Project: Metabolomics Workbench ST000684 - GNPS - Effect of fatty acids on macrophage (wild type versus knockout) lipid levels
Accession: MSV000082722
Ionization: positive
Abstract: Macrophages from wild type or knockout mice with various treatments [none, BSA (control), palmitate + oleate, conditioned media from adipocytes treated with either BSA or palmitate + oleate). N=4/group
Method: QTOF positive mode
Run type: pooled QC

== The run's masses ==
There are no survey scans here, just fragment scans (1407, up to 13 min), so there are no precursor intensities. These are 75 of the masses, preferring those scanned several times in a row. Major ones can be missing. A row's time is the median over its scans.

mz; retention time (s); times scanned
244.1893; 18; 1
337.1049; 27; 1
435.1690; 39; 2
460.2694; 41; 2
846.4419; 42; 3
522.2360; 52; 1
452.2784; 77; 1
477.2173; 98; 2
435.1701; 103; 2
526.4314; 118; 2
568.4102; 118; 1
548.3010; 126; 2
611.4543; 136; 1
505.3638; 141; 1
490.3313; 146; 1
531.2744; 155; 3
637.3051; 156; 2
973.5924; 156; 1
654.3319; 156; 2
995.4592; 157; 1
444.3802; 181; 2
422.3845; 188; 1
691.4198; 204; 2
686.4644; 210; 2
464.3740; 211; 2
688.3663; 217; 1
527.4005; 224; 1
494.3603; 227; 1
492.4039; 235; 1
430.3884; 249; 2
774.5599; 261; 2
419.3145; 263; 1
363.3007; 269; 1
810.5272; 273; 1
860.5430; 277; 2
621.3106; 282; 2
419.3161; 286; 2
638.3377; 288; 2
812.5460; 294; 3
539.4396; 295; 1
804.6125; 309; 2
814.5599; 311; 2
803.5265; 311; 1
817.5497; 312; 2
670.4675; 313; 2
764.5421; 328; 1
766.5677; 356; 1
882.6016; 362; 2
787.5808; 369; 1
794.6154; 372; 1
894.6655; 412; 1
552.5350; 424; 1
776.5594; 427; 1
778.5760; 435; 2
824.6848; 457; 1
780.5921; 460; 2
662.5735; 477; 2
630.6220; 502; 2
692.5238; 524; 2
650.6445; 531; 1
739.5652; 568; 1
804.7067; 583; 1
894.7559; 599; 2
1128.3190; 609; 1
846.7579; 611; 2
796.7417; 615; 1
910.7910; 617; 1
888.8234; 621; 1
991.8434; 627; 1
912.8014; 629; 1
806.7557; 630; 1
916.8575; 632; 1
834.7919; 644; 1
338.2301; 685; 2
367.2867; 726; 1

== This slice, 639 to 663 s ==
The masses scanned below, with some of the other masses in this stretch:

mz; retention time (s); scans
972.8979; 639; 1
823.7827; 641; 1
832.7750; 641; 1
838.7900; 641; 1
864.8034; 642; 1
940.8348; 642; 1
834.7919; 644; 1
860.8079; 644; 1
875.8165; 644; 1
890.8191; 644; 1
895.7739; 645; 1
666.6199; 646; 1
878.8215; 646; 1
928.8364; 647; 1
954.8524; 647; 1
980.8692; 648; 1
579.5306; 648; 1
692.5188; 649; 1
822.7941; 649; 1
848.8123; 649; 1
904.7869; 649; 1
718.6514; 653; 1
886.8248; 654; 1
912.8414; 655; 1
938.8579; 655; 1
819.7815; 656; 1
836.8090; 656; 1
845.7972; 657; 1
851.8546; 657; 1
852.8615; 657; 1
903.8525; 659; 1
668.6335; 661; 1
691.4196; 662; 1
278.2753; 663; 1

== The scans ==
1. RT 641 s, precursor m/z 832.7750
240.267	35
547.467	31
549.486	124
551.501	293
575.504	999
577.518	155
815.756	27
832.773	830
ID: Best ion formula, uncertain: C53H102NO5+.
Peaks:
- 549.486 C35H65O4+
- 551.501 C35H67O4+
- 575.504 C37H67O4+
- 577.518 C37H69O4+
- 832.773 C53H102NO5+ precursor

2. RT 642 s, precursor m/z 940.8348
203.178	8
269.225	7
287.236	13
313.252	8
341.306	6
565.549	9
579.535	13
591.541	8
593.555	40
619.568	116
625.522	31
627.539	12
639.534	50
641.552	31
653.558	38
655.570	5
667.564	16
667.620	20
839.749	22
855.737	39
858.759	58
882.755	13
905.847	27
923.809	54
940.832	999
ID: Composition C60H110NO6+; not identified further. (p = 0.99). Likely class: Glycerolipids.
Peaks:
- 203.178 C15H23+
- 269.225 C20H29+
- 287.236 C20H31O+
- 313.252 C22H33O+
- 341.306 C21H41O3+
- 579.535 C37H71O4+
- 593.555 C41H71NO+•
- 625.522 C41H69O4+
- 639.534 C42H71O4+
- 641.552 C42H73O4+
- 667.564 C44H75O4+
- 667.620 C42H83O5+
- 839.749 C55H99O5+
- 882.755 C56H100NO6+ loss of C4H10
- 923.809 C60H107O6+ loss of NH3
- 940.832 C60H110NO6+ precursor

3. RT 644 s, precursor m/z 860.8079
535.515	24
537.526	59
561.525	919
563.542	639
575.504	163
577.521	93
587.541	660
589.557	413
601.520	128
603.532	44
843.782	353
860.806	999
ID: Likely formula C55H102O5 ([M+NH4]+, ion C55H106NO5+). (p = 0.99).
Peaks:
- 537.526 C35H69O3+
- 561.525 C37H69O3+
- 563.542 C37H71O3+
- 575.504 C37H67O4+
- 577.521 C37H69O4+
- 587.541 C39H71O3+
- 589.557 C39H73O3+
- 603.532 C39H71O4+
- 843.782 C55H103O5+ loss of NH3
- 860.806 C55H106NO5+ precursor

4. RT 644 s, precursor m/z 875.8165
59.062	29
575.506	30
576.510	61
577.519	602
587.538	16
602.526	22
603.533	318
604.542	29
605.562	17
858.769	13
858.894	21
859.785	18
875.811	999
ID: Best ion formula, uncertain: C55H107N2O5+. This ion alone may not settle the call. (p = 0.83).
Peaks:
- 576.510 C37H68O4+•
- 577.519 C37H69O4+
- 603.533 C39H71O4+
- 875.811 C55H107N2O5+ precursor

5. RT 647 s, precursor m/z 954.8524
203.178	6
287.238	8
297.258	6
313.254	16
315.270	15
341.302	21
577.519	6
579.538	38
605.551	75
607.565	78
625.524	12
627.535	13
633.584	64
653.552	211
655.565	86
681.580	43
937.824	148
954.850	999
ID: Composition C61H112NO6+; not identified further. (p = 1.00).
Peaks:
- 579.538 C40H69NO+•
- 605.551 C39H73O4+
- 607.565 C39H75O4+
- 627.535 C41H71O4+
- 653.552 C43H73O4+
- 655.565 C43H75O4+
- 681.580 C45H77O4+
- 937.824 C61H109O6+ loss of NH3
- 954.850 C61H112NO6+ precursor

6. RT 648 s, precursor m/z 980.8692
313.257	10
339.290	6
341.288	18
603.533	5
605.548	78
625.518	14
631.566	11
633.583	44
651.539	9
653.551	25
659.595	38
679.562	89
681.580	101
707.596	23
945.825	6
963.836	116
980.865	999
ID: Composition C63H114NO6+; not identified further. (p = 0.99). Likely class: Glycerolipids.
Peaks:
- 339.290 C21H39O3+
- 603.533 C39H71O4+
- 605.548 C39H73O4+
- 625.518 C41H69O4+
- 631.566 C41H75O4+
- 653.551 C43H73O4+
- 659.595 C43H79O4+
- 679.562 C45H75O4+
- 681.580 C45H77O4+
- 707.596 C47H79O4+
- 945.825 C63H109O5+ loss of H2O + NH3
- 963.836 C63H111O6+ loss of NH3
- 980.865 C63H114NO6+ precursor

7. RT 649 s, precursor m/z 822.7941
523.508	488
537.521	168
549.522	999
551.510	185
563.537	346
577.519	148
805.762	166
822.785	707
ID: Best ion formula, uncertain: C52H104NO5+.
Peaks:
- 523.508 C34H67O3+
- 537.521 C35H69O3+
- 549.522 C36H69O3+
- 563.537 C37H71O3+
- 805.762 C52H101O5+ loss of NH3
- 822.785 C52H104NO5+ precursor

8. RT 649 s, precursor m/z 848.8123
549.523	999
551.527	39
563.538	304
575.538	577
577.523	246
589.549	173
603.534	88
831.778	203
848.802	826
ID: Likely formula C54H102O5 ([M+NH4]+, ion C54H106NO5+). (p = 0.97). Likely class: Glycerolipids.
Peaks:
- 549.523 C36H69O3+
- 563.538 C37H71O3+
- 575.538 C38H71O3+
- 831.778 C54H103O5+ loss of NH3
- 848.802 C54H106NO5+ precursor

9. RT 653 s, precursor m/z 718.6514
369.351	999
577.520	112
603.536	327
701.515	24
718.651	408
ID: Composition C49H84NO2+; not identified further. (p = 1.00). Likely class: Steroids and steroid derivatives.
Peaks:
- 369.351 C27H45+
- 577.520 C40H67NO+•
- 603.536 C42H69NO+•
- 718.651 C49H84NO2+ precursor

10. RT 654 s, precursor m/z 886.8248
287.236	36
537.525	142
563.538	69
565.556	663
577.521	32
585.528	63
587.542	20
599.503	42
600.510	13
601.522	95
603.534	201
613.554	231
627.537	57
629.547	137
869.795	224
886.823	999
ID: Best ion formula, uncertain: C57H108NO5+.
Peaks:
- 287.236 C20H31O+
- 537.525 C35H69O3+
- 563.538 C37H71O3+
- 565.556 C37H73O3+
- 577.521 C37H69O4+
- 601.522 C39H69O4+
- 603.534 C39H71O4+
- 613.554 C41H73O3+
- 629.547 C41H73O4+
- 869.795 C57H105O5+ loss of NH3
- 886.823 C57H108NO5+ precursor

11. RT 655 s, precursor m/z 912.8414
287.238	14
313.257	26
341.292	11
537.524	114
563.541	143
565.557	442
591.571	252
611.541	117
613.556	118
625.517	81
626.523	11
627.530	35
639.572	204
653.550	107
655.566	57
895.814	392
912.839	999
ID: Likely formula C59H106O5 ([M+NH4]+, ion C59H110NO5+). (p = 0.99). Likely class: Glycerolipids.
Peaks:
- 537.524 C35H69O3+
- 563.541 C37H71O3+
- 565.557 C37H73O3+
- 591.571 C39H75O3+
- 611.541 C41H71O3+
- 613.556 C41H73O3+
- 639.572 C43H75O3+
- 655.566 C43H75O4+
- 895.814 C59H107O5+ loss of NH3
- 912.839 C59H110NO5+ precursor

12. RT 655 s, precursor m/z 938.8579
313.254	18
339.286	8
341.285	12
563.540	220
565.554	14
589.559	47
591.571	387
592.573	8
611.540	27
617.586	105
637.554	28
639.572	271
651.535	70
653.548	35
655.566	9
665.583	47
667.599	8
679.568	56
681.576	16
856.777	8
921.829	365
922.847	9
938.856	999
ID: Likely formula C61H108O5 ([M+NH4]+, ion C61H112NO5+). (p = 0.99). Likely class: Glycerolipids.
Peaks:
- 313.254 C22H33O+
- 563.540 C37H71O3+
- 589.559 C42H71N+•
- 591.571 C39H75O3+
- 611.540 C41H71O3+
- 617.586 C41H77O3+
- 637.554 C43H73O3+
- 639.572 C43H75O3+
- 653.548 C43H73O4+
- 665.583 C45H77O3+
- 921.829 C61H109O5+ loss of NH3
- 938.856 C61H112NO5+ precursor

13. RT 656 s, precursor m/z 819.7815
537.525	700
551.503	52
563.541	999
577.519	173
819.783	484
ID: Likely formula C53H102O5 ([M+H]+, ion C53H103O5+). (p = 0.98).
Peaks:
- 537.525 C35H69O3+
- 551.503 C35H67O4+
- 563.541 C37H71O3+
- 577.519 C37H69O4+
- 819.783 C53H103O5+ precursor

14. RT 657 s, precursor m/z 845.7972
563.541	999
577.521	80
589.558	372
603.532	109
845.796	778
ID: Best ion formula, uncertain: C55H105O5+.
Peaks:
- 563.541 C37H71O3+
- 577.521 C37H69O4+
- 589.558 C39H73O3+
- 603.532 C39H71O4+
- 845.796 C55H105O5+ precursor

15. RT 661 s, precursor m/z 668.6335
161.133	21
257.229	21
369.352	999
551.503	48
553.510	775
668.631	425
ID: cholesteryl ester; CE 18:1; C45H78O2; [M+NH4]+.
Peaks:
- 369.352 C27H45+
- 668.631 C45H82NO2+ precursor

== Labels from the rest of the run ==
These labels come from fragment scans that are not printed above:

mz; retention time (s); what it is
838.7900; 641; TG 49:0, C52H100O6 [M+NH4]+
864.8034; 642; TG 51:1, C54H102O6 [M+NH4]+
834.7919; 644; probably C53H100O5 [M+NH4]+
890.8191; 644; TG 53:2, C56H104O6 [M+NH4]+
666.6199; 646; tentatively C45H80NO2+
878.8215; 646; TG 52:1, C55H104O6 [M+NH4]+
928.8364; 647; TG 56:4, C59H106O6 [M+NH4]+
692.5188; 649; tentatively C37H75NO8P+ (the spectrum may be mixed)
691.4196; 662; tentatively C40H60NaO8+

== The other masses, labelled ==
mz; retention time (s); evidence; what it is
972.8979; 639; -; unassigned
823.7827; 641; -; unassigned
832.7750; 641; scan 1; tentatively C53H102NO5+
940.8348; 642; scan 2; C60H110NO6+
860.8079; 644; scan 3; probably C55H102O5 [M+NH4]+
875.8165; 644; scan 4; tentatively C55H107N2O5+
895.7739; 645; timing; probably [M+Na]+ of the molecule that gives 890.8191 (TG 53:2)
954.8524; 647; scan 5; C61H112NO6+
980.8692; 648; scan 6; C63H114NO6+
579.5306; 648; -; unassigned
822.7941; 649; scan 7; tentatively C52H104NO5+
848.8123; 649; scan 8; probably C54H102O5 [M+NH4]+
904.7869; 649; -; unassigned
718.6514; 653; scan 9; C49H84NO2+
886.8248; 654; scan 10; tentatively C57H108NO5+
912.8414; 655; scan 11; probably C59H106O5 [M+NH4]+
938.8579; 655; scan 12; probably C61H108O5 [M+NH4]+
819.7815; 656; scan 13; probably C53H102O5 [M+H]+
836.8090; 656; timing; probably [M+NH4]+ of the molecule that gives 819.7815 (C53H102O5)
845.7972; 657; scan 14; tentatively C55H105O5+
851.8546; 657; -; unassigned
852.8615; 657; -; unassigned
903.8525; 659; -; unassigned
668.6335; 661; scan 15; CE 18:1, C45H78O2 [M+NH4]+
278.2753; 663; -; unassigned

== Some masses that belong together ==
- At 644 s, 2 masses probably come from one molecule, TG 53:2 (C56H104O6): 890.8191 [M+NH4]+ and 895.7739 [M+Na]+.
- At 656 s, 2 masses probably come from one molecule, C53H102O5: 819.7815 [M+H]+ and 836.8090 [M+NH4]+.